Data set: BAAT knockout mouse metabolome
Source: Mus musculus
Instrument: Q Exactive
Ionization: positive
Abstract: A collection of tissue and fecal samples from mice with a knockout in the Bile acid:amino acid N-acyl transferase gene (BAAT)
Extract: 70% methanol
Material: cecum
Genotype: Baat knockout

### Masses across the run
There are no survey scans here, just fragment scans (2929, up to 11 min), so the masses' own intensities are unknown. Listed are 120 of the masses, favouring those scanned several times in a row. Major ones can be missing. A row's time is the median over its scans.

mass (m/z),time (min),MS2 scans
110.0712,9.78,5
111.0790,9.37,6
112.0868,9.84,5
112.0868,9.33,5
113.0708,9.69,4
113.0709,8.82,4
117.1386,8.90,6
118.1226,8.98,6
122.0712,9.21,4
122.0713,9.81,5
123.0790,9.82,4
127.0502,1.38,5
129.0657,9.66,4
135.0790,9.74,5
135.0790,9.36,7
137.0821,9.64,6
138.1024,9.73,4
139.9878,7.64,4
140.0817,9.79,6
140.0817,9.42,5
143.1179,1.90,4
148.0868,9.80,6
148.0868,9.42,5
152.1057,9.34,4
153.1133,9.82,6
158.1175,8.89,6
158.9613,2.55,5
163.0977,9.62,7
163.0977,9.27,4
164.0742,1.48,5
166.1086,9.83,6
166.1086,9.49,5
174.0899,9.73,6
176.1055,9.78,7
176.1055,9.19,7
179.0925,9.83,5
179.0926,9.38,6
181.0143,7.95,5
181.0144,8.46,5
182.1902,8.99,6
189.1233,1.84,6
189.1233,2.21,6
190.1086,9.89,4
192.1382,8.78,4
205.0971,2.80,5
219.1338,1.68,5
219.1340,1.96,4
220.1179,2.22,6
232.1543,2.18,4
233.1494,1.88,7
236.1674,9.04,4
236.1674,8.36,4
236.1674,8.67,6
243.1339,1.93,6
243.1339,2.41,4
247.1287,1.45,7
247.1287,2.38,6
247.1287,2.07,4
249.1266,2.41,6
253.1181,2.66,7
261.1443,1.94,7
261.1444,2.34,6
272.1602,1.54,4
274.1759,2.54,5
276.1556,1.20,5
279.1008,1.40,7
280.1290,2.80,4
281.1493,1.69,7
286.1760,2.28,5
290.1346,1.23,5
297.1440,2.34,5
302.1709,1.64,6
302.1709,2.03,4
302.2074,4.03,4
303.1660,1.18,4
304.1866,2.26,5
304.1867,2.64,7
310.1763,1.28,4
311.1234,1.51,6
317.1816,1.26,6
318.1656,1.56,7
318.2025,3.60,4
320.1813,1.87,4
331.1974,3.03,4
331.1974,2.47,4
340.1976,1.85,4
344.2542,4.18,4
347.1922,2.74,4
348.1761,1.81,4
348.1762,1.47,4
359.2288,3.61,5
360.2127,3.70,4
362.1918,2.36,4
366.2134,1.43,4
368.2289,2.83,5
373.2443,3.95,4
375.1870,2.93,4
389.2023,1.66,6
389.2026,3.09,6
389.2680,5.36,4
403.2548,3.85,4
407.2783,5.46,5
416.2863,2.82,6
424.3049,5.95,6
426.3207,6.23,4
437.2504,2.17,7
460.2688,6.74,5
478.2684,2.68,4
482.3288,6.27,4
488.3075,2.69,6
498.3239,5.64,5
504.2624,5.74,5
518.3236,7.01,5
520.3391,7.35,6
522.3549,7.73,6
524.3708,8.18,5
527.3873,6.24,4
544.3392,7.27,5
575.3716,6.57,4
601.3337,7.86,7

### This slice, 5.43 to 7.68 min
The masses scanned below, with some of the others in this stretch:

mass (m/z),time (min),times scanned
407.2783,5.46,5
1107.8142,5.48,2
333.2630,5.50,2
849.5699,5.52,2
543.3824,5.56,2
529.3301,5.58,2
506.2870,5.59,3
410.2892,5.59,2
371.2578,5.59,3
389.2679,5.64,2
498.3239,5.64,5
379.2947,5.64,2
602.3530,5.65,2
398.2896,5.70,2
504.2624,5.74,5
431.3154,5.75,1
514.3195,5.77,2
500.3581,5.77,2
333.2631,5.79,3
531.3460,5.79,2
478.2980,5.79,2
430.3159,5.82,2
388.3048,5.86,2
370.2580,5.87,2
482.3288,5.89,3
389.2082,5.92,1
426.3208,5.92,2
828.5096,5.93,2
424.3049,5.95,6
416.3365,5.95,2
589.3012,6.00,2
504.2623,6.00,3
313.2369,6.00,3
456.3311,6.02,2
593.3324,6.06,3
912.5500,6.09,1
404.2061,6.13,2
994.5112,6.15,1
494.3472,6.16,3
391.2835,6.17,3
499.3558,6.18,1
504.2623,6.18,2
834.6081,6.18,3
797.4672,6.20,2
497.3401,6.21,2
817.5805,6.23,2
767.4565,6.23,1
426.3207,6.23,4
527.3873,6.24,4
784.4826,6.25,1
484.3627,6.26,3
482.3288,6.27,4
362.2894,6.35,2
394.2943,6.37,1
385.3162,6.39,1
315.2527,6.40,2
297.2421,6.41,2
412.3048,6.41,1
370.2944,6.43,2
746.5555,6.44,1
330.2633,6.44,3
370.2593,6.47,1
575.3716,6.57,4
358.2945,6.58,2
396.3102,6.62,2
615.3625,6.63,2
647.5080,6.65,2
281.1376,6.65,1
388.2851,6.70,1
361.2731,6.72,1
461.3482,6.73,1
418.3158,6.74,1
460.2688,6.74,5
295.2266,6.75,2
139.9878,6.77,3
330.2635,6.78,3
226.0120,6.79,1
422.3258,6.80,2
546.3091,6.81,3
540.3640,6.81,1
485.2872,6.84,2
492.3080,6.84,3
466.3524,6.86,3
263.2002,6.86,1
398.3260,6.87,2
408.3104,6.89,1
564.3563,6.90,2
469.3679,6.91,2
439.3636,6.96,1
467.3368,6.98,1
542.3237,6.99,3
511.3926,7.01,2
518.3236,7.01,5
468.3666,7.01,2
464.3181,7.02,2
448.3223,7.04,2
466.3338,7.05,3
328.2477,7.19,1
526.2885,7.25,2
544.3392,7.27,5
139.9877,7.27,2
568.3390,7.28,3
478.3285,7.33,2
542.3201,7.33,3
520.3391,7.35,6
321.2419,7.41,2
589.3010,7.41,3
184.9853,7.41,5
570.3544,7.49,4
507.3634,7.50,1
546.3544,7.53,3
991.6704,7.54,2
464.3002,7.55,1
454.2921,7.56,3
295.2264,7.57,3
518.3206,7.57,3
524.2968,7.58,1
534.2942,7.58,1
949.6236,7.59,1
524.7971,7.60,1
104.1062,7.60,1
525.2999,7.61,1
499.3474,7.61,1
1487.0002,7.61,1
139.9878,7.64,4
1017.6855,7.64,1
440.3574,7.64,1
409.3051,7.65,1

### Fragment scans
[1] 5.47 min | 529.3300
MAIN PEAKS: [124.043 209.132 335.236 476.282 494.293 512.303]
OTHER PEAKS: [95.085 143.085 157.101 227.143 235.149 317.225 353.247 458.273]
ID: C27H49N2O6S+; most likely C27H45NO6S as [M+NH4]+. No structure assigned. Confidence 0.97. Class: Steroids and steroid derivatives.
Candidates for C27H45NO6S [M+NH4]+, with the chance of each: CC(CCC(=O)NCCS(C)(=O)=O)C1CCC2C3C(=O)CC4CC(O)CCC4(C)C3CC(O)C12C (in silico): 17%; other: 83%
Peak formulas, by exact mass: 512.303 = C27H46NO6S+ loss of NH3; 494.293 = C27H44NO5S+ loss of H2O + NH3; 476.282 = C27H42NO4S+ loss of 2 H2O + NH3; 458.273 = C27H40NO3S+; 227.143 = C16H19O+; 157.101 = C12H13+; 143.085 = C11H11+; 124.043 = C3H10NO2S+; 95.085 = C7H11+

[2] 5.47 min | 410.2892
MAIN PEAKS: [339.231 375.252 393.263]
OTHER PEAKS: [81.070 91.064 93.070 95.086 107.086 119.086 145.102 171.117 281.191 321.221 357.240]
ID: C23H40NO5+; most likely C23H36O5 as [M+NH4]+. No structure assigned. Confidence 0.96. Class: Steroids and steroid derivatives.
Candidates for C23H36O5 [M+NH4]+, with the chance of each: CC(CC(=O)O)C1CCC2C3C(=O)CC4CC(O)CCC4(C)C3CC(O)C12C: 27%; 20,22-dihydrodigoxigenin, CC12CCC(O)CC1CCC1C2CC(O)C2(C)C(C3COC(=O)C3)CCC12O: 22%; CC(CCC(=O)O)C1CCC2C(C=O)C(C3(C)CCC(O)CC3=O)CCC12C: 3%; CC12CCC(O)CC1CC(=O)C1C2CC(O)C2(C)C(CCCC(=O)O)CCC12: 3%; other: 45%
Peak formulas, by exact mass: 393.263 = C23H37O5+ loss of NH3; 375.252 = C23H35O4+ loss of H2O + NH3; 339.231 = C23H31O2+; 321.221 = C23H29O+; 281.191 = C20H25O+; 171.117 = C13H15+; 145.102 = C11H13+; 119.086 = C9H11+; 107.086 = C8H11+; 95.086 = C7H11+; 93.070 = C7H9+; 81.070 = C6H9+

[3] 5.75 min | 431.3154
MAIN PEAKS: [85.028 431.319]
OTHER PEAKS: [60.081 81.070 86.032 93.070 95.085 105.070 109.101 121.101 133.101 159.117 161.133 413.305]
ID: Ion formula probably C27H43O4+. Confidence 0.78.
Peak formulas, by exact mass: 431.319 = precursor; 413.305 = C27H41O3+ loss of H2O; 161.133 = C12H17+; 159.117 = C12H15+; 133.101 = C10H13+; 121.101 = C9H13+; 109.101 = C8H13+; 105.070 = C8H9+; 95.085 = C7H11+; 93.070 = C7H9+; 85.028 = C4H5O2+; 81.070 = C6H9+

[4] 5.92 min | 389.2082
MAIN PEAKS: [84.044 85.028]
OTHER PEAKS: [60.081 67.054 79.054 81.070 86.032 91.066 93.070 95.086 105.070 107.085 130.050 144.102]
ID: Ion formula probably C21H34KO4+. Another ion of the same compound would help confirm this. Confidence 0.70.
Peak formulas, by exact mass: 107.085 = C8H11+; 105.070 = C8H9+; 95.086 = C7H11+; 93.070 = C7H9+; 85.028 = C4H5O2+; 81.070 = C6H9+; 79.054 = C6H7+; 67.054 = C5H7+

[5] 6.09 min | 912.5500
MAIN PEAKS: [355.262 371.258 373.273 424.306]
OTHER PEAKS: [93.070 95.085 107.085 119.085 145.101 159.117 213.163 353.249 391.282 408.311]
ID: Small ions: 159.117 C12H15+, 145.101 C11H13+, 119.085 C9H11+, 107.085 C8H11+, 95.085 C7H11+, 93.070 C7H9+.

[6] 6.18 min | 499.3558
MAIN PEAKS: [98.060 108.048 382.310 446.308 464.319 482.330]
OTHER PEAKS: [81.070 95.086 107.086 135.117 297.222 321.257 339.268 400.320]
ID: [M+NH4]+ of C27H47NO4S; best candidate, uncertain: CC(CCC(=O)NCCS(C)=O)C1CCC2C3CCC4CC(O)CCC4(C)C3CC(O)C12C. Confidence 0.56. Class: Steroids and steroid derivatives.
Candidates for C27H47NO4S [M+NH4]+, with the chance of each: CC(CCC(=O)NCCS(C)=O)C1CCC2C3CCC4CC(O)CCC4(C)C3CC(O)C12C: 56%; CC(CCC(=O)NCCS(C)=O)C1CCC2C3C(O)CC4CC(O)CCC4(C)C3CCC12C: 9%; other: 35%
Peak formulas, by exact mass: 482.330 = C27H48NO4S+ loss of NH3; 464.319 = C27H46NO3S+ loss of H2O + NH3; 446.308 = C27H44NO2S+ loss of 2 H2O + NH3; 400.320 = C26H42NO2+; 382.310 = C26H40NO+; 339.268 = C24H35O+; 135.117 = C10H15+; 108.048 = C3H10NOS+; 107.086 = C8H11+; 98.060 = C5H8NO+; 95.086 = C7H11+; 81.070 = C6H9+

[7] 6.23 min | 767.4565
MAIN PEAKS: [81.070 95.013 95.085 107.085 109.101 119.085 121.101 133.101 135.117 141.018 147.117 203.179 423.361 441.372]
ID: [M+H]+ of C41H66O13; probably Soyasaponin IV, CC1(C)CC(O)C2(C)CCC3(C)C(=CCC4C5(C)CCC(OC6OC(C(=O)O)C(O)C(O)C6OC6OCC(O)C(O)C6O)C(C)(CO)C5CCC43C)C2C1 or a near isomer. Confidence 0.90. Class: Prenol lipids.
Candidates for C41H66O13 [M+H]+, with the chance of each: Soyasaponin IV, CC1(C)CC(O)C2(C)CCC3(C)C(=CCC4C5(C)CCC(OC6OC(C(=O)O)C(O)C(O)C6OC6OCC(O)C(O)C6O)C(C)(CO)C5CCC43C)C2C1: 18%; other: 82%
Peak formulas, by exact mass: 441.372 = C30H49O2+; 423.361 = C30H47O+; 203.179 = C15H23+; 147.117 = C11H15+; 141.018 = C6H5O4+; 135.117 = C10H15+; 133.101 = C10H13+; 121.101 = C9H13+; 119.085 = C9H11+; 109.101 = C8H13+; 107.085 = C8H11+; 95.085 = C7H11+; 95.013 = C5H3O2+; 81.070 = C6H9+

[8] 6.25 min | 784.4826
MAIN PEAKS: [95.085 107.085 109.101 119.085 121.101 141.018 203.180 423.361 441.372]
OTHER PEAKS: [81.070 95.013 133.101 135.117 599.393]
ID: Elutes with scan 7, and together they fit one molecule, C41H66O13, as [M+H]+ there and [M+NH4]+ here. [M+NH4]+ of C41H66O13; probably Soyasaponin IV, CC1(C)CC(O)C2(C)CCC3(C)C(=CCC4C5(C)CCC(OC6OC(C(=O)O)C(O)C(O)C6OC6OCC(O)C(O)C6O)C(C)(CO)C5CCC43C)C2C1 or a near isomer. Confidence 0.77. Class: Prenol lipids.
Peak formulas, by exact mass: 441.372 = C30H49O2+; 423.361 = C30H47O+; 203.180 = C15H23+; 141.018 = C6H5O4+; 135.117 = C10H15+; 133.101 = C10H13+; 121.101 = C9H13+; 119.085 = C9H11+; 109.101 = C8H13+; 107.085 = C8H11+; 95.085 = C7H11+; 95.013 = C5H3O2+; 81.070 = C6H9+

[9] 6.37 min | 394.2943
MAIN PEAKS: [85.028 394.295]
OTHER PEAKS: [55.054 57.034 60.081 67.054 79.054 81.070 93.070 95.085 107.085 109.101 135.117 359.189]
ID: Composition C23H40NO4+; not identified further. Confidence 1.00. Class: Fatty Acyls.
Peak formulas, by exact mass: 394.295 = precursor; 135.117 = C10H15+; 109.101 = C8H13+; 107.085 = C8H11+; 95.085 = C7H11+; 93.070 = C7H9+; 85.028 = C4H5O2+; 81.070 = C6H9+; 79.054 = C6H7+; 67.054 = C5H7+; 60.081 = C3H10N+; 57.034 = C3H5O+; 55.054 = C4H7+

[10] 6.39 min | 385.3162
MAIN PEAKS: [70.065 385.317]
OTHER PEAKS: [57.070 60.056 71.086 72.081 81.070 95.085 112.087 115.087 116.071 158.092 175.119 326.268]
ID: C14:0 N-Acyl Arginine, C20H40N4O3, [M+H]+, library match (level 2). SMILES C(CCC(NC(=O)CCCCCCCCCCCCC)C(=O)O)N=C(N)N Branching and double-bond position are not determined by this spectrum.
Peak formulas, by exact mass: 385.317 = precursor; 326.268 = C19H36NO3+ loss of CH5N3; 175.119 = C6H15N4O2+; 158.092 = C6H12N3O2+; 116.071 = C5H10NO2+; 115.087 = C5H11N2O+; 112.087 = C5H10N3+; 95.085 = C7H11+; 81.070 = C6H9+; 72.081 = C4H10N+; 71.086 = C5H11+; 70.065 = C4H8N+; 57.070 = C4H9+

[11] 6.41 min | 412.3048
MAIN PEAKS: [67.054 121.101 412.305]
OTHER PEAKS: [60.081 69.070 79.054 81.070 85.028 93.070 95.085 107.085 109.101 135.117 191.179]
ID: Level 3: CAR 16:2;O | C23H41NO5 | [M+H]+.
Peak formulas, by exact mass: 412.305 = precursor; 191.179 = C14H23+; 135.117 = C10H15+; 121.101 = C9H13+; 109.101 = C8H13+; 107.085 = C8H11+; 95.085 = C7H11+; 93.070 = C7H9+; 85.028 = C4H5O2+; 81.070 = C6H9+; 79.054 = C6H7+; 69.070 = C5H9+; 67.054 = C5H7+; 60.081 = C3H10N+

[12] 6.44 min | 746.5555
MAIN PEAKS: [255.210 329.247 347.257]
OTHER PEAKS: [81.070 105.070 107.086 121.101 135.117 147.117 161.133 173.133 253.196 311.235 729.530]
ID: Ion formula probably C44H76NO8+. Confidence 0.54.
Peak formulas, by exact mass: 729.530 = C44H73O8+ loss of NH3; 347.257 = C22H35O3+; 329.247 = C22H33O2+; 255.210 = C19H27+; 173.133 = C13H17+; 161.133 = C12H17+; 147.117 = C11H15+; 135.117 = C10H15+; 121.101 = C9H13+; 107.086 = C8H11+; 105.070 = C8H9+; 81.070 = C6H9+

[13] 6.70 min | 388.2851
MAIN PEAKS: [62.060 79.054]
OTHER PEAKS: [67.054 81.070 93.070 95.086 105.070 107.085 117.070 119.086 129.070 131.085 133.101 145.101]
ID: A weak lead: NAE 22:6;O, C24H37NO3, [M+H]+. Confidence 0.55.
Peak formulas, by exact mass: 145.101 = C11H13+; 133.101 = C10H13+; 131.085 = C10H11+; 129.070 = C10H9+; 119.086 = C9H11+; 117.070 = C9H9+; 107.085 = C8H11+; 105.070 = C8H9+; 95.086 = C7H11+; 93.070 = C7H9+; 81.070 = C6H9+; 79.054 = C6H7+; 67.054 = C5H7+; 62.060 = C2H8NO+

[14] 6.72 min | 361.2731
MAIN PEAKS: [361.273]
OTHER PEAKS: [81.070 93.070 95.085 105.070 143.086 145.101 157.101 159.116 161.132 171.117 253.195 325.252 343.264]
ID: Composition C23H37O3+; not identified further. Confidence 0.97. Class: Steroids and steroid derivatives.
Candidates for C23H36O3 [M+H]+, with the chance of each: CC(=O)C(C)C1CCC2C3C(=O)CC4CC(O)CCC4(C)C3CCC12C: 6%; COC1OC2CC3C4CC=C5CC(O)CCC5(C)C4CCC3(C)C2C1C: 6%; other: 88%
Peak formulas, by exact mass: 361.273 = precursor; 343.264 = C23H35O2+ loss of H2O; 325.252 = C23H33O+ loss of 2 H2O; 171.117 = C13H15+; 161.132 = C12H17+; 159.116 = C12H15+; 157.101 = C12H13+; 145.101 = C11H13+; 143.086 = C11H11+; 105.070 = C8H9+; 95.085 = C7H11+; 93.070 = C7H9+; 81.070 = C6H9+

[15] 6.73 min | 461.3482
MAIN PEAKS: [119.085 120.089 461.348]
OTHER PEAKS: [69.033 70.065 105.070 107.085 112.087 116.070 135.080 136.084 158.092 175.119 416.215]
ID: Ion formula probably C26H45N4O3+. This scan alone may not settle the call. Confidence 0.79.
Peak formulas, by exact mass: 461.348 = precursor; 175.119 = C6H15N4O2+; 158.092 = C6H12N3O2+; 135.080 = C9H11O+; 119.085 = C9H11+; 116.070 = C5H10NO2+; 112.087 = C5H10N3+; 107.085 = C8H11+; 105.070 = C8H9+; 70.065 = C4H8N+; 69.033 = C4H5O+

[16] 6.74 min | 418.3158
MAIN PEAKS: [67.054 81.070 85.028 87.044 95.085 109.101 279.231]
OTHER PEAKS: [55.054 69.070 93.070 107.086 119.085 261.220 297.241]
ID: Small ions: 119.085 C9H11+, 109.101 C8H13+, 107.086 C8H11+, 95.085 C7H11+, 93.070 C7H9+, 87.044 C4H7O2+, 85.028 C4H5O2+, 81.070 C6H9+, 69.070 C5H9+, 67.054 C5H7+, 55.054 C4H7+. Tentative formulas, best first: C22H44NO6+ 0.36.

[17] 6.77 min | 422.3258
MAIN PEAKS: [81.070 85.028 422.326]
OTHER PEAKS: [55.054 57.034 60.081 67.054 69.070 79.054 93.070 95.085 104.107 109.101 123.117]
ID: CAR 18:3, C25H43NO4, [M+H]+; acylcarnitine by its class-specific fragments. Double-bond position and branching are not determined.
Peak formulas, by exact mass: 422.326 = precursor; 109.101 = C8H13+; 104.107 = C5H14NO+; 95.085 = C7H11+; 85.028 = C4H5O2+; 81.070 = C6H9+; 79.054 = C6H7+; 69.070 = C5H9+; 67.054 = C5H7+; 60.081 = C3H10N+; 57.034 = C3H5O+; 55.054 = C4H7+

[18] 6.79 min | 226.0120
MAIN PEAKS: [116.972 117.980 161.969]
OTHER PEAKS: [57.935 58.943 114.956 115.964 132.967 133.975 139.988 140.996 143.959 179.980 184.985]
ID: Reads as inorganic or metal-containing ion. Confidence 0.80.

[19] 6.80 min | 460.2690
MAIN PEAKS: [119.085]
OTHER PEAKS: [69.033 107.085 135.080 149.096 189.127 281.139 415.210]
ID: Ion formula probably C26H38NO6+. This scan alone may not settle the call. Confidence 0.70.
Peak formulas, by exact mass: 149.096 = C10H13O+; 135.080 = C9H11O+; 119.085 = C9H11+; 107.085 = C8H11+; 69.033 = C4H5O+

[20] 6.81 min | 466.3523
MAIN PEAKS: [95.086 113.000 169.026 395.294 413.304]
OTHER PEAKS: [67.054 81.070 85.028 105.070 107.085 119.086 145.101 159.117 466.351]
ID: C27H48NO5+; most likely C27H44O5 as [M+NH4]+. No structure assigned. Confidence 0.73. Class: Steroids and steroid derivatives.
Candidates for C27H44O5 [M+NH4]+, with the chance of each: CC(=CCCC(C)C1CCC2C3C(O)CC4CC(O)CCC4(C)C3CC(O)C12C)C(=O)O: 21%; C=CCC1C(O)C2C(CC(O)C3(C)C(C(C)CCC(=O)O)CCC23)C2(C)CCC(O)CC12: 5%; other: 74%
Peak formulas, by exact mass: 466.351 = precursor; 413.304 = C27H41O3+ loss of 2 H2O + NH3; 395.294 = C27H39O2+; 159.117 = C12H15+; 145.101 = C11H13+; 119.086 = C9H11+; 107.085 = C8H11+; 105.070 = C8H9+; 95.086 = C7H11+; 85.028 = C4H5O2+; 81.070 = C6H9+; 67.054 = C5H7+

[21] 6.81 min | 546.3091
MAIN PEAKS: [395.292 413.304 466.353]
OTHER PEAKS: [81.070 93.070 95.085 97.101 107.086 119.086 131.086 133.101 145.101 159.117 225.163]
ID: Composition C27H48NO8S+; not identified further.

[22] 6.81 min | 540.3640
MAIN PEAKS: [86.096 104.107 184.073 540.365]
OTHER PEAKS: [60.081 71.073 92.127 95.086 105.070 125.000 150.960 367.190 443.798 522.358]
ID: C26H55NO8P+; most likely C26H54NO8P as [M+H]+. No structure assigned. Confidence 0.94. Class: Glycerophospholipids.
Peak formulas, by exact mass: 540.365 = precursor; 184.073 = C5H15NO4P+; 125.000 = C2H6O4P+; 105.070 = C8H9+; 104.107 = C5H14NO+; 95.086 = C7H11+; 86.096 = C5H12N+; 60.081 = C3H10N+

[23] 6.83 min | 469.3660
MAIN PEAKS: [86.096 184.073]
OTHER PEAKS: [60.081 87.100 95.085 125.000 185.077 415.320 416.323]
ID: Small ions: 86.096 C5H12N+, 60.081 C3H10N+.

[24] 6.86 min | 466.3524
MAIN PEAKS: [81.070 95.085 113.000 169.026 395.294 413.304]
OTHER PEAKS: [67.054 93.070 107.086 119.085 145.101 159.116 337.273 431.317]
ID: C27H48NO5+; most likely C27H44O5 as [M+NH4]+. No structure assigned. Confidence 0.82. Class: Steroids and steroid derivatives.
Candidates for C27H44O5 [M+NH4]+, with the chance of each: CC(=CCCC(C)C1CCC2C3C(O)CC4CC(O)CCC4(C)C3CC(O)C12C)C(=O)O: 39%; C=CCC1C(O)C2C(CC(O)C3(C)C(C(C)CCC(=O)O)CCC23)C2(C)CCC(O)CC12: 9%; CCC1C(O)C2C(CC(O)C3(C)C(C(C)C=CC(=O)OC)CCC23)C2(C)CCC(O)CC12: 4%; C=CCC1CC(O)CC2CC(O)C3C(CC(O)C4(C)C(C(C)CCC(=O)O)CCC34)C12C: 3%; other: 45%
Peak formulas, by exact mass: 413.304 = C27H41O3+ loss of 2 H2O + NH3; 395.294 = C27H39O2+; 337.273 = C21H37O3+; 159.116 = C12H15+; 145.101 = C11H13+; 119.085 = C9H11+; 107.086 = C8H11+; 95.085 = C7H11+; 93.070 = C7H9+; 81.070 = C6H9+; 67.054 = C5H7+

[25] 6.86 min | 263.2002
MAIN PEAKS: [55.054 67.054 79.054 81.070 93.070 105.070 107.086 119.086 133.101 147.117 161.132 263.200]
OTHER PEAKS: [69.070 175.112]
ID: A weak lead: FA 17:3;O, C17H28O3, [M+H-H2O]+. Confidence 0.68.
Peak formulas, by exact mass: 263.200 = precursor; 175.112 = C12H15O+ loss of C5H12O; 161.132 = C12H17+; 147.117 = C11H15+; 133.101 = C10H13+; 119.086 = C9H11+; 107.086 = C8H11+; 105.070 = C8H9+; 93.070 = C7H9+; 81.070 = C6H9+; 79.054 = C6H7+; 69.070 = C5H9+; 67.054 = C5H7+; 55.054 = C4H7+

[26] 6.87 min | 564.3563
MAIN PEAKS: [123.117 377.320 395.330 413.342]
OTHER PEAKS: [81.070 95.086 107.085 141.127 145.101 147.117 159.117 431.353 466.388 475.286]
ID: C28H54NO8S+; most likely C28H50O8S as [M+NH4]+. No structure assigned. Confidence 0.84. Class: Steroids and steroid derivatives.
Candidates for C28H50O8S [M+NH4]+, with the chance of each: CC(CCC(C)(O)C(C)(C)OS(=O)(=O)O)C1CCC2C3C(O)CC4CC(O)CCC4(C)C3CC(O)C12C (in silico): 13%; other: 87%
Peak formulas, by exact mass: 475.286 = C28H43O4S+; 466.388 = C28H52NO4+ loss of H2O4S; 159.117 = C12H15+; 147.117 = C11H15+; 145.101 = C11H13+; 141.127 = C9H17O+; 123.117 = C9H15+; 107.085 = C8H11+; 95.086 = C7H11+; 81.070 = C6H9+

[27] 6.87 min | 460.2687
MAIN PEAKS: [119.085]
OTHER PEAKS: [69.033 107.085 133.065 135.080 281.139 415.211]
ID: Ion formula probably C26H38NO6+. This scan alone may not settle the call. Confidence 0.70.
Peak formulas, by exact mass: 415.211 = C24H31O6+ loss of C2H7N; 281.139 = C15H21O5+; 135.080 = C9H11O+; 133.065 = C9H9O+; 119.085 = C9H11+; 107.085 = C8H11+; 69.033 = C4H5O+

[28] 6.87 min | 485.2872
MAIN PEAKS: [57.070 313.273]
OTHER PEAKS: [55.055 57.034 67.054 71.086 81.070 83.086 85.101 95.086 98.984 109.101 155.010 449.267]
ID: A weak lead: LPG 16:0, C22H45O9P, [M+H]+. Confidence 0.67.
Peak formulas, by exact mass: 449.267 = C22H42O7P+ loss of 2 H2O; 313.273 = C19H37O3+; 155.010 = C3H8O5P+; 109.101 = C8H13+; 98.984 = H4O4P+; 95.086 = C7H11+; 85.101 = C6H13+; 83.086 = C6H11+; 81.070 = C6H9+; 71.086 = C5H11+; 67.054 = C5H7+; 57.070 = C4H9+; 57.034 = C3H5O+

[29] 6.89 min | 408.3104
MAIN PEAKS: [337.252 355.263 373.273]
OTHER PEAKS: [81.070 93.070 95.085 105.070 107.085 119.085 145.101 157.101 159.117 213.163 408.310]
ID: Tentatively 7alpha-hydroxy-3-oxo-5beta-cholan-24-oate, CC(CCC(=O)O)C1CCC2C3C(O)CC4CC(=O)CCC4(C)C3CCC12C or a related isomer (C24H38O4, [M+NH4]+). Confidence 0.67. Class: Steroids and steroid derivatives.
Peak formulas, by exact mass: 408.310 = precursor; 373.273 = C24H37O3+ loss of H2O + NH3; 355.263 = C24H35O2+ loss of 2 H2O + NH3; 337.252 = C24H33O+; 213.163 = C16H21+; 159.117 = C12H15+; 157.101 = C12H13+; 145.101 = C11H13+; 119.085 = C9H11+; 107.085 = C8H11+; 105.070 = C8H9+; 95.085 = C7H11+; 93.070 = C7H9+; 81.070 = C6H9+

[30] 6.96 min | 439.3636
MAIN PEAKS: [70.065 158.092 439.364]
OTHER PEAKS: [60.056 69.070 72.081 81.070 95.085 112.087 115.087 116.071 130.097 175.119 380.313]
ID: A weak lead: FA 18:1 amide of arginine, C24H46N4O3, [M+H]+. Confidence 0.52.
Peak formulas, by exact mass: 439.364 = precursor; 380.313 = C21H40N4O2+•; 175.119 = C6H15N4O2+; 158.092 = C6H12N3O2+; 130.097 = C5H12N3O+; 116.071 = C5H10NO2+; 115.087 = C5H11N2O+; 112.087 = C5H10N3+; 95.085 = C7H11+; 81.070 = C6H9+; 72.081 = C4H10N+; 70.065 = C4H8N+; 69.070 = C5H9+

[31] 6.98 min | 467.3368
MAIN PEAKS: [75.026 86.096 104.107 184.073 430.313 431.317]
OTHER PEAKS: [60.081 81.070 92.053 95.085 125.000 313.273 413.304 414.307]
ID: Neutral losses: 2 H2O to 431.317. Small ions: 104.107 C5H14NO+, 95.085 C7H11+, 86.096 C5H12N+, 81.070 C6H9+, 60.081 C3H10N+. Possible markers: 104.107 (choline).

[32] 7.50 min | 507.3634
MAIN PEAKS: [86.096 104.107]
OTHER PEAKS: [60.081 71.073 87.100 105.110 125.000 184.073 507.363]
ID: Probably LPC O-18:2, C26H52NO6P, as [M+H]+. The selected precursor is its M+1 isotope peak. Confidence 0.84.

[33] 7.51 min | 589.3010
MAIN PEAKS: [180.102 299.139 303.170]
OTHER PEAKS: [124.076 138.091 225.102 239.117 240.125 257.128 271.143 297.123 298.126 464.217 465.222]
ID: Tentatively C=CC1=C(C)C(Cc2[nH]c(Cc3[nH]c(C=C4NC(=O)C(C)=C4CC)c(C)c3CCC(=O)O)c(CCC(=O)O)c2C)NC1=O or a related isomer (C33H40N4O6, [M+H]+). Confidence 0.51. Class: Tetrapyrroles and derivatives.
Peak formulas, by exact mass: 464.217 = C26H30N3O5+; 303.170 = C17H23N2O3+; 299.139 = C17H19N2O3+; 297.123 = C17H17N2O3+; 257.128 = C15H17N2O2+; 239.117 = C15H15N2O+; 225.102 = C14H13N2O+; 180.102 = C10H14NO2+; 124.076 = C7H10NO+

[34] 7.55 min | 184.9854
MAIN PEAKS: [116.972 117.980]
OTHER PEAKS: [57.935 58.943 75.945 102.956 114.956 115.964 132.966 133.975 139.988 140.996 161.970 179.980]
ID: Reads as inorganic or metal-containing ion. Confidence 0.80.

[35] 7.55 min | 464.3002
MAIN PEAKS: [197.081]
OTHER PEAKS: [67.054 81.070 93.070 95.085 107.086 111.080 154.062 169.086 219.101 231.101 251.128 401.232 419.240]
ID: Ion formula probably C26H42NO6+. Confidence 0.89. Class: Prenol lipids.
Candidates, with the chance of each: CCCCCCCCCCCC(=CC(C)(C)CC1=C(C)C(=O)C(OC)=C(OC)C1=O)[N+](=O)[O-] as [M+H]+: 11%; CCCCCCCCC(=CCCCCCCCC1=C(C)C(=O)C(OC)=C(OC)C1=O)[N+](=O)[O-] as [M+H]+: 4%; COc1c(O)c(C)c(CC=C(C)CCC=C(C)CCC=C(C)CCC(=O)O)c(O)c1OC as [M+NH4]+ (in silico): 3%; other: 82%
Peak formulas, by exact mass: 401.232 = C24H33O5+; 251.128 = C14H19O4+; 231.101 = C14H15O3+; 219.101 = C13H15O3+; 197.081 = C10H13O4+; 169.086 = C9H13O3+; 111.080 = C7H11O+; 107.086 = C8H11+; 95.085 = C7H11+; 93.070 = C7H9+; 81.070 = C6H9+; 67.054 = C5H7+

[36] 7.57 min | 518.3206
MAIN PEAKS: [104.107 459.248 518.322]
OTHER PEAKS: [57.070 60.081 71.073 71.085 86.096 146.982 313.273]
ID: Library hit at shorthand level: LPC 16:0 | C24H50NO7P | [M+Na]+. (lysophosphatidylcholine).
Peak formulas, by exact mass: 518.322 = precursor; 459.248 = C21H41NaO7P+ loss of C3H9N; 313.273 = C19H37O3+; 146.982 = C2H5NaO4P+; 104.107 = C5H14NO+; 86.096 = C5H12N+; 71.085 = C5H11+; 60.081 = C3H10N+; 57.070 = C4H9+

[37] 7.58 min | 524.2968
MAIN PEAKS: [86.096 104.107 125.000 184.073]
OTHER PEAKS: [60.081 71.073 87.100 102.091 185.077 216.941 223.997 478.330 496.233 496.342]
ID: A weak lead: PC 16:1;O, C24H46NO9P, [M+H]+. Confidence 0.72.
Peak formulas, by exact mass: 184.073 = C5H15NO4P+; 125.000 = C2H6O4P+; 104.107 = C5H14NO+; 102.091 = C5H12NO+; 86.096 = C5H12N+; 60.081 = C3H10N+

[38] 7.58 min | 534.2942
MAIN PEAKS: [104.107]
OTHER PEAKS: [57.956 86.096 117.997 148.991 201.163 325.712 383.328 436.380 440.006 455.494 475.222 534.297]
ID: Comes out with scan 36, and together they fit one molecule, C24H50NO7P, as [M+Na]+ there and [M+K]+ here. Probably LPC 16:0, C24H50NO7P, as [M+K]+. Confidence 0.79.
Peak formulas, by exact mass: 534.297 = precursor; 475.222 = C21H41KO7P+ loss of C3H9N; 201.163 = C15H21+; 104.107 = C5H14NO+; 86.096 = C5H12N+

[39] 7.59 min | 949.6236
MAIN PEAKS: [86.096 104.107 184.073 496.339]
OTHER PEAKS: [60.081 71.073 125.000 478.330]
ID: Small ions: 104.107 C5H14NO+, 86.096 C5H12N+, 60.081 C3H10N+. Possible markers: 104.107 (choline).

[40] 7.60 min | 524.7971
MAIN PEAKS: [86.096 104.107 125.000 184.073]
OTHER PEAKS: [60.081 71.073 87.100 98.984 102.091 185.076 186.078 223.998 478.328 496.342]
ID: Small ions: 104.107 C5H14NO+, 102.091 C5H12NO+, 86.096 C5H12N+, 60.081 C3H10N+. Possible markers: 104.107 (choline).

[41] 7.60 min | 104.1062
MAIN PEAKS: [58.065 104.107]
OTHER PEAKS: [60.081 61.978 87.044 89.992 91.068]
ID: Neutral losses: C2H6O to 58.065. Small ions: 60.081 C3H10N+, 58.065 C3H8N+.

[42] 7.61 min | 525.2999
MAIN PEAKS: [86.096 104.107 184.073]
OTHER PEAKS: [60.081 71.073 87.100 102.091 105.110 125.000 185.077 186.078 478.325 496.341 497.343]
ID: A weak lead: PC 16:1;O, C24H46NO9P, [M+H]+. The selected precursor is its M+1 isotope peak. Confidence 0.60.

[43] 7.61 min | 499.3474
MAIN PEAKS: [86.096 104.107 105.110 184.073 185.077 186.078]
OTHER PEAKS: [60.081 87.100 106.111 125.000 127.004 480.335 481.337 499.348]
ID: Small ions: 104.107 C5H14NO+, 86.096 C5H12N+, 60.081 C3H10N+. Possible markers: 104.107 (choline).

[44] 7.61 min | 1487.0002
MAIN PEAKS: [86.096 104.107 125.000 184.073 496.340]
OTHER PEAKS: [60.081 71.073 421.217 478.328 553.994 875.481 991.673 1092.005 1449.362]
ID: Small ions: 104.107 C5H14NO+, 86.096 C5H12N+, 60.081 C3H10N+. Possible markers: 104.107 (choline).

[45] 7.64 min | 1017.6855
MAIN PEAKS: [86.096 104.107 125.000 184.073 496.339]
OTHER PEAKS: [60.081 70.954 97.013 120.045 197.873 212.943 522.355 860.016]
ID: Small ions: 104.107 C5H14NO+, 86.096 C5H12N+, 60.081 C3H10N+. Possible markers: 104.107 (choline).

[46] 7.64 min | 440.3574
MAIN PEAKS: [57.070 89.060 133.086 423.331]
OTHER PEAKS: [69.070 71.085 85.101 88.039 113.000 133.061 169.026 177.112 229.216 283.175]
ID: Tentatively CCCCCCCCCCOCCOCCOCCOCCOCCOCCO or a related isomer (C22H46O7, [M+NH4]+). Confidence 0.61. Class: Organooxygen compounds.
Peak formulas, by exact mass: 423.331 = C22H47O7+ loss of NH3; 283.175 = C12H27O7+; 229.216 = C14H29O2+; 177.112 = C8H17O4+; 133.086 = C6H13O3+; 89.060 = C4H9O2+; 85.101 = C6H13+; 71.085 = C5H11+; 69.070 = C5H9+; 57.070 = C4H9+

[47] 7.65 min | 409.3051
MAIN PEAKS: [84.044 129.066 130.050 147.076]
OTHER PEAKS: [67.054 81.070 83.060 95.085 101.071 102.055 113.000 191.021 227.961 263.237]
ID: A weak lead: FA 18:2 amide of glutamine, C23H40N2O4, [M+H]+. Confidence 0.54.
Peak formulas, by exact mass: 263.237 = C18H31O+; 147.076 = C5H11N2O3+; 130.050 = C5H8NO3+; 129.066 = C5H9N2O2+; 102.055 = C4H8NO2+; 101.071 = C4H9N2O+; 95.085 = C7H11+; 84.044 = C4H6NO+; 83.060 = C4H7N2+; 81.070 = C6H9+; 67.054 = C5H7+

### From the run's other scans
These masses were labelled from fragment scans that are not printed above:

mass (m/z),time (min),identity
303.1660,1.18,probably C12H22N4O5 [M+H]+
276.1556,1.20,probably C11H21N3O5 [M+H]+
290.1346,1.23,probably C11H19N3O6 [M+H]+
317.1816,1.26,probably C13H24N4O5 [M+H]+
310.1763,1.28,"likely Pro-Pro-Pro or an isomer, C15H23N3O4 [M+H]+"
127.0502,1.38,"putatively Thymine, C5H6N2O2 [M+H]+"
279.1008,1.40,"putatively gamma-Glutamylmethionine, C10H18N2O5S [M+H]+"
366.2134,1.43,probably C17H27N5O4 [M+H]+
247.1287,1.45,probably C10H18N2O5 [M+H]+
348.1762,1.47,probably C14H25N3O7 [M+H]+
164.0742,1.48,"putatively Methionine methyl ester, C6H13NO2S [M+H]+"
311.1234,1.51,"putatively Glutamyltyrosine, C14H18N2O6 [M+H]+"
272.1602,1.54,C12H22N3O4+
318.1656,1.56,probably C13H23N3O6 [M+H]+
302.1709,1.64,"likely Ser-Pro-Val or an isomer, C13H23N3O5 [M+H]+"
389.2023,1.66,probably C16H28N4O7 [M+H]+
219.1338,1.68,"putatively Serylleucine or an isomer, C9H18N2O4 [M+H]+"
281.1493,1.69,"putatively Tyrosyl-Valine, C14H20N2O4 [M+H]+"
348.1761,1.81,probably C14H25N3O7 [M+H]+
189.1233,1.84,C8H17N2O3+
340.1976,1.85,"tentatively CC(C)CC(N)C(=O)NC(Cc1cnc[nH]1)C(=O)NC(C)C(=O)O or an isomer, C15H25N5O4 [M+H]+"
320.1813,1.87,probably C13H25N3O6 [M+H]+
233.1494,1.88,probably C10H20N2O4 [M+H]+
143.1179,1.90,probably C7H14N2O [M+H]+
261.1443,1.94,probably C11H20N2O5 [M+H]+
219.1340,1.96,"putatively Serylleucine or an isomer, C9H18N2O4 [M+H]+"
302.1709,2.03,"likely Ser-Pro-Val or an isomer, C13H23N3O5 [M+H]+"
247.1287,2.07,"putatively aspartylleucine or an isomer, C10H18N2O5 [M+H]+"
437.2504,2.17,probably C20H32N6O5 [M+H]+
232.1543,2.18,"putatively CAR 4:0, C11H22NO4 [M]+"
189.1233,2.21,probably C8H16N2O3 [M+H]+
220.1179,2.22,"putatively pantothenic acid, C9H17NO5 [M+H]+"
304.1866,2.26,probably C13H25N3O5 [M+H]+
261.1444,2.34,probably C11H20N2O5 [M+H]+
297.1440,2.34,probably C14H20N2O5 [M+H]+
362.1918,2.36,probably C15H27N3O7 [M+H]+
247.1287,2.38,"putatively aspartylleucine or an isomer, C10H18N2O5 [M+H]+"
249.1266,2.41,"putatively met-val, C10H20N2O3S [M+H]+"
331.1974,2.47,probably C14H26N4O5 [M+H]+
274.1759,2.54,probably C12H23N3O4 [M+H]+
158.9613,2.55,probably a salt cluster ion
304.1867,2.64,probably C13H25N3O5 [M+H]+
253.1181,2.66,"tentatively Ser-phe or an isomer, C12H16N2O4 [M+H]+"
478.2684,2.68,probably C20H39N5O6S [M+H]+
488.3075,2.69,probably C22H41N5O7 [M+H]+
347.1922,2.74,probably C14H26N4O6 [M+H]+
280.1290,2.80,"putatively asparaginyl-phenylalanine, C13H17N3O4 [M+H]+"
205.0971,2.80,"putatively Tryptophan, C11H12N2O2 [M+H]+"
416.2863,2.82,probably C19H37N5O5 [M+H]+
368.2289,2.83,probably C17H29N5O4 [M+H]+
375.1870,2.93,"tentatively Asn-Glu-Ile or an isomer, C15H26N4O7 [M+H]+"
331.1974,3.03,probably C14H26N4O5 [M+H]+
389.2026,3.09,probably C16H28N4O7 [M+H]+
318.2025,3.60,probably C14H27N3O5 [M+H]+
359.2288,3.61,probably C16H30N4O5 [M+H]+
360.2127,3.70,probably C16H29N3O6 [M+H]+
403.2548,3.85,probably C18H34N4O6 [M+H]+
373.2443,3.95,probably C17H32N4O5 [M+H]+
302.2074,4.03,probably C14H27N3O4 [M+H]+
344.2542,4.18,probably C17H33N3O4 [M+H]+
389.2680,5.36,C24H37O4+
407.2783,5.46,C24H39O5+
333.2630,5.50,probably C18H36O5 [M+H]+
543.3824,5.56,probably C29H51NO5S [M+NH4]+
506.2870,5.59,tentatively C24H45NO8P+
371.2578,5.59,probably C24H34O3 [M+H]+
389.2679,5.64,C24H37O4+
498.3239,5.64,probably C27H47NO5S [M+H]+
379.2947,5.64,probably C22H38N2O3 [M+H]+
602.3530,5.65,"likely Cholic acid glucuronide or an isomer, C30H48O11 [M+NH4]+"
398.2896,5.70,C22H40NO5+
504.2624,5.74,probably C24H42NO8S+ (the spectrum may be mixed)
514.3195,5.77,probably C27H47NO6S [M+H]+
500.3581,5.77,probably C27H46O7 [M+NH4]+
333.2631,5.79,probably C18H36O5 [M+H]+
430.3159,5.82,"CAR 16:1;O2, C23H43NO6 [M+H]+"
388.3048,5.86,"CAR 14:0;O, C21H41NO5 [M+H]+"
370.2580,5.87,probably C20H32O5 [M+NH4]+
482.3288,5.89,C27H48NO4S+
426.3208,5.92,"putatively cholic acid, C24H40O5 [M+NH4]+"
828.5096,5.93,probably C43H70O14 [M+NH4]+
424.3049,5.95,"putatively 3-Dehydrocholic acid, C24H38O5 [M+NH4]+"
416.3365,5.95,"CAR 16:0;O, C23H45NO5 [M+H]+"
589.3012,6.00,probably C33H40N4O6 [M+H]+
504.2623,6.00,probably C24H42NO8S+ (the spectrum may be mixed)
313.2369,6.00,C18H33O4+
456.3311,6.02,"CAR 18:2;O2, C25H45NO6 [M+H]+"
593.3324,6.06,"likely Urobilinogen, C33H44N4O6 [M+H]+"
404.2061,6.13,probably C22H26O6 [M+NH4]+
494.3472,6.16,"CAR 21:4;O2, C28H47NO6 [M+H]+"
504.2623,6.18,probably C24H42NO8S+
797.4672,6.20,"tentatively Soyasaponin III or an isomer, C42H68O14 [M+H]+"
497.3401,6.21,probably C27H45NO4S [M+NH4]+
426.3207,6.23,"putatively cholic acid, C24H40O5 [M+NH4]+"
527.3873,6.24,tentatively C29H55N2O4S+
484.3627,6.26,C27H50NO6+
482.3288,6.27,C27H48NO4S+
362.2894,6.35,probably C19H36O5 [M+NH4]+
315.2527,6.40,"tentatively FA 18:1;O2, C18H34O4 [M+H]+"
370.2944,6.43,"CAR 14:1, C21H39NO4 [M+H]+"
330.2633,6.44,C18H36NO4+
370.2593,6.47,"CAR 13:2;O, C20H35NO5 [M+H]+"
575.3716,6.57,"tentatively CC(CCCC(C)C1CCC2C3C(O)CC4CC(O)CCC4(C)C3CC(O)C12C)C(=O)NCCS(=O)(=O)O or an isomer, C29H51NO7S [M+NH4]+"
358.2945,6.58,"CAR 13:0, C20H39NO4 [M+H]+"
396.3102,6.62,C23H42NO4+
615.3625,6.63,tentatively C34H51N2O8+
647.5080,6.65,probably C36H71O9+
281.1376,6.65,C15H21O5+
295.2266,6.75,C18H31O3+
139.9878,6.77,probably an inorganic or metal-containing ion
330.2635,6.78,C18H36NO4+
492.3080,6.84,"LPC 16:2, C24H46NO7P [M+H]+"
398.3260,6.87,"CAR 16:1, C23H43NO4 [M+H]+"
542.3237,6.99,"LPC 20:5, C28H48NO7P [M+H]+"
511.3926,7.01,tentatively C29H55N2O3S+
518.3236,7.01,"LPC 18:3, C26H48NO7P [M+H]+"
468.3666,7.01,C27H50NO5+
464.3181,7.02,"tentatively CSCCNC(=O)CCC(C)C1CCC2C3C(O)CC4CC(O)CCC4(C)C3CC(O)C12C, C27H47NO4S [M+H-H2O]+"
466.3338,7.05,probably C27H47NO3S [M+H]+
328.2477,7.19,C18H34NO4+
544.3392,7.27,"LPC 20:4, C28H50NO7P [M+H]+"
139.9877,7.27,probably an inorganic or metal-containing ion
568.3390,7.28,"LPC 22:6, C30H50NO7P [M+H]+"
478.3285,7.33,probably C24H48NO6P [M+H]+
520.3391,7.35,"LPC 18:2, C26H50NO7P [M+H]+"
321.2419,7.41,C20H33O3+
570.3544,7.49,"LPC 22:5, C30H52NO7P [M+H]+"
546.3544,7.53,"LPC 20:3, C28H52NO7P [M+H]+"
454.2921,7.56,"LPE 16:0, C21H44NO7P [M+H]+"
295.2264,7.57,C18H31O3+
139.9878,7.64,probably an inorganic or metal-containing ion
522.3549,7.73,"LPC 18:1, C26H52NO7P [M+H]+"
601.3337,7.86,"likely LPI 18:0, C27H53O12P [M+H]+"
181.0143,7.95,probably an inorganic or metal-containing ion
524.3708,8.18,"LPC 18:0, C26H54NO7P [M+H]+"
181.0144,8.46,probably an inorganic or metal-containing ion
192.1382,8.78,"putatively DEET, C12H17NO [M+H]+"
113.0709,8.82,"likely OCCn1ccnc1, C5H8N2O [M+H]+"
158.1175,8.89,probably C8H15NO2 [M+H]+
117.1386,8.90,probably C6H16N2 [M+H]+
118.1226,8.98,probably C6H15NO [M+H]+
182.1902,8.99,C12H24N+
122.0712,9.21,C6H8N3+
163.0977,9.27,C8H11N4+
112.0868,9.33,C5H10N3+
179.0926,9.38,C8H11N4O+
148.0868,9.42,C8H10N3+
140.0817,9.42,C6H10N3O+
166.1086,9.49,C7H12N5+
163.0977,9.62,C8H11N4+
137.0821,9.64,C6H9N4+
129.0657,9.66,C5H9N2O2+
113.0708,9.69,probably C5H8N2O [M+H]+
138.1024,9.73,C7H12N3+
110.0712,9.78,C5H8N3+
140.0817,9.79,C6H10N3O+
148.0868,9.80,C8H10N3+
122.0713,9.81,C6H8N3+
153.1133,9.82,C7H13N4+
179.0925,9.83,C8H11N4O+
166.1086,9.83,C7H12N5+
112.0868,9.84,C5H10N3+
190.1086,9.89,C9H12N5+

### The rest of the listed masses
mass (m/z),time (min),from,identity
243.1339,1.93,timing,probably [M+H-H2O]+ of the molecule that gives 261.1443 (C11H20N2O5)
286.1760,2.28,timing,probably [M+H-H2O]+ of the molecule that gives 304.1866 (C13H25N3O5)
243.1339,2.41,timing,probably [M+H-H2O]+ of the molecule that gives 261.1444 (C11H20N2O5)
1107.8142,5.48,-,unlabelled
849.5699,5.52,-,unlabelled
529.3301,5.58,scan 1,probably C27H45NO6S [M+NH4]+
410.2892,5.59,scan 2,probably C23H36O5 [M+NH4]+
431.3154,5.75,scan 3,tentatively C27H43O4+
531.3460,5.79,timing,probably [M+NH4]+ of the molecule that gives 514.3195 (C27H47NO6S)
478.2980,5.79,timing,probably [M+H-2H2O]+ of the molecule that gives 514.3195 (C27H47NO6S)
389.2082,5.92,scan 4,tentatively C21H34KO4+
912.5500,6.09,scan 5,unlabelled
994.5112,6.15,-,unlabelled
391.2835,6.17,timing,probably [M+H-H2O]+ of the molecule that gives 426.3207 (putatively cholic acid)
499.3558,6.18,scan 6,"tentatively CC(CCC(=O)NCCS(C)=O)C1CCC2C3CCC4CC(O)CCC4(C)C3CC(O)C12C, C27H47NO4S [M+NH4]+"
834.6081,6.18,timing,probably [2M+NH4]+ of the molecule that gives 426.3207 (putatively cholic acid)
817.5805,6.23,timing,probably [2M+H]+ of the molecule that gives 426.3207 (putatively cholic acid)
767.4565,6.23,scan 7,"likely Soyasaponin IV or an isomer, C41H66O13 [M+H]+"
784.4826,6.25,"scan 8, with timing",probably [M+NH4]+ of the molecule that gives 767.4565 (likely Soyasaponin IV or an isomer)
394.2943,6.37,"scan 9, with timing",probably [M+H-H2O]+ of the molecule that gives 412.3048 (CAR 16:2;O)
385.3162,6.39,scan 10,"putatively C14:0 N-Acyl Arginine or an isomer, C20H40N4O3 [M+H]+"
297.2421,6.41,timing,probably [M+H-H2O]+ of the molecule that gives 315.2527 (tentatively FA 18:1;O2)
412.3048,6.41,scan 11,"CAR 16:2;O, C23H41NO5 [M+H]+"
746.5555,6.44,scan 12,tentatively C44H76NO8+
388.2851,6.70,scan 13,"tentatively NAE 22:6;O, C24H37NO3 [M+H]+"
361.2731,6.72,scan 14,C23H37O3+
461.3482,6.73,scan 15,tentatively C26H45N4O3+
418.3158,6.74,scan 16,unlabelled
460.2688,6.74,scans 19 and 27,tentatively C26H38NO6+
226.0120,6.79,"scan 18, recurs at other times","probably an inorganic or metal-containing ion (perhaps background, or a peak's tail)"
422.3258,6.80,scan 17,"CAR 18:3, C25H43NO4 [M+H]+"
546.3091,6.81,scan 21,probably C27H48NO8S+
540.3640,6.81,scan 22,probably C26H54NO8P [M+H]+
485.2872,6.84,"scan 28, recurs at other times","tentatively LPG 16:0, C22H45O9P [M+H]+ (perhaps background, or a peak's tail)"
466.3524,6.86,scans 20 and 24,probably C27H44O5 [M+NH4]+
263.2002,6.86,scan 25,"tentatively FA 17:3;O, C17H28O3 [M+H-H2O]+"
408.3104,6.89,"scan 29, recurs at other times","tentatively 7alpha-hydroxy-3-oxo-5beta-cholan-24-oate or an isomer, C24H38O4 [M+NH4]+ (perhaps background, or a peak's tail)"
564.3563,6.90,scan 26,probably C28H50O8S [M+NH4]+
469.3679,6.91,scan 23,unlabelled
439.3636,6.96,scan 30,"tentatively FA 18:1 amide of arginine, C24H46N4O3 [M+H]+"
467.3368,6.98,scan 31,unlabelled
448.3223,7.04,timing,probably [M+H-H2O]+ of the molecule that gives 466.3338 (C27H47NO3S)
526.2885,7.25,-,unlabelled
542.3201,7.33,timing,probably [M+Na]+ of the molecule that gives 520.3391 (LPC 18:2)
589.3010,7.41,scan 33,"tentatively C=CC1=C(C)C(Cc2[nH]c(Cc3[nH]c(C=C4NC(=O)C(C)=C4CC)c(C)c3CCC(=O)O)c(CCC(=O)O)c2C)NC1=O or an isomer, C33H40N4O6 [M+H]+"
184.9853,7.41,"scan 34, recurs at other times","probably an inorganic or metal-containing ion (perhaps background, or a peak's tail)"
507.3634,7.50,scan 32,perhaps an isotope peak of C26H53NO6P+
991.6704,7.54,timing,probably [2M+H]+ of the molecule that gives 518.3206 (putatively LPC 16:0)
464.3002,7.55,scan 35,tentatively C26H42NO6+
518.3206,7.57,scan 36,"putatively LPC 16:0, C24H50NO7P [M+Na]+"
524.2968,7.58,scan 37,"tentatively PC 16:1;O, C24H46NO9P [M+H]+"
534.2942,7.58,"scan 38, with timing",probably [M+K]+ of the molecule that gives 518.3206 (putatively LPC 16:0)
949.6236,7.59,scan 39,unlabelled
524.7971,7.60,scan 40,unlabelled
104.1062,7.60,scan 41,unlabelled
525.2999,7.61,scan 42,perhaps an isotope peak of C24H47NO9P+
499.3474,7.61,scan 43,unlabelled
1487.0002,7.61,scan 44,unlabelled
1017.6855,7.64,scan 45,unlabelled
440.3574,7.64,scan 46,"tentatively CCCCCCCCCCOCCOCCOCCOCCOCCOCCO or an isomer, C22H46O7 [M+NH4]+, usually a lab contaminant"
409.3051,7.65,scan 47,"tentatively FA 18:2 amide of glutamine, C23H40N2O4 [M+H]+"
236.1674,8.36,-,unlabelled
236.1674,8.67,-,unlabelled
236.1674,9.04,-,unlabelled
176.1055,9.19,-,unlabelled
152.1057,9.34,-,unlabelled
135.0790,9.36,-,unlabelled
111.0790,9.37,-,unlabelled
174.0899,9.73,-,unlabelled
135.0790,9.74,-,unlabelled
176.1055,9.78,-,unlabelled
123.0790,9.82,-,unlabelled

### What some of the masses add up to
- At 1.94 min, 2 masses probably come from one molecule, C11H20N2O5: 261.1443 [M+H]+ and 243.1339 [M+H-H2O]+.
- At 2.26 min, 2 masses probably come from one molecule, C13H25N3O5: 304.1866 [M+H]+ and 286.1760 [M+H-H2O]+.
- At 2.34 min, 2 masses probably come from one molecule, C11H20N2O5: 261.1444 [M+H]+ and 243.1339 [M+H-H2O]+.
- At 5.77 min, 3 masses probably come from one molecule, C27H47NO6S: 514.3195 [M+H]+, 531.3460 [M+NH4]+ and 478.2980 [M+H-2H2O]+.
- At 6.23 min, 2 masses probably come from one molecule, likely Soyasaponin IV or an isomer (C41H66O13): 767.4565 [M+H]+ and 784.4826 [M+NH4]+.
- At 6.23 min, 4 masses probably come from one molecule, putatively cholic acid (C24H40O5): 426.3207 [M+NH4]+, 391.2835 [M+H-H2O]+, 817.5805 [2M+H]+ and 834.6081 [2M+NH4]+.
- At 6.40 min, 2 masses probably come from one molecule, tentatively FA 18:1;O2 (C18H34O4): 315.2527 [M+H]+ and 297.2421 [M+H-H2O]+.
- At 6.41 min, 2 masses probably come from one molecule, CAR 16:2;O (C23H41NO5): 412.3048 [M+H]+ and 394.2943 [M+H-H2O]+.
- At 7.05 min, 2 masses probably come from one molecule, C27H47NO3S: 466.3338 [M+H]+ and 448.3223 [M+H-H2O]+.
- At 7.35 min, 2 masses probably come from one molecule, LPC 18:2 (C26H50NO7P): 520.3391 [M+H]+ and 542.3201 [M+Na]+.
- At 7.57 min, 3 masses probably come from one molecule, putatively LPC 16:0 (C24H50NO7P): 518.3206 [M+Na]+, 534.2942 [M+K]+ and 991.6704 [2M+H]+.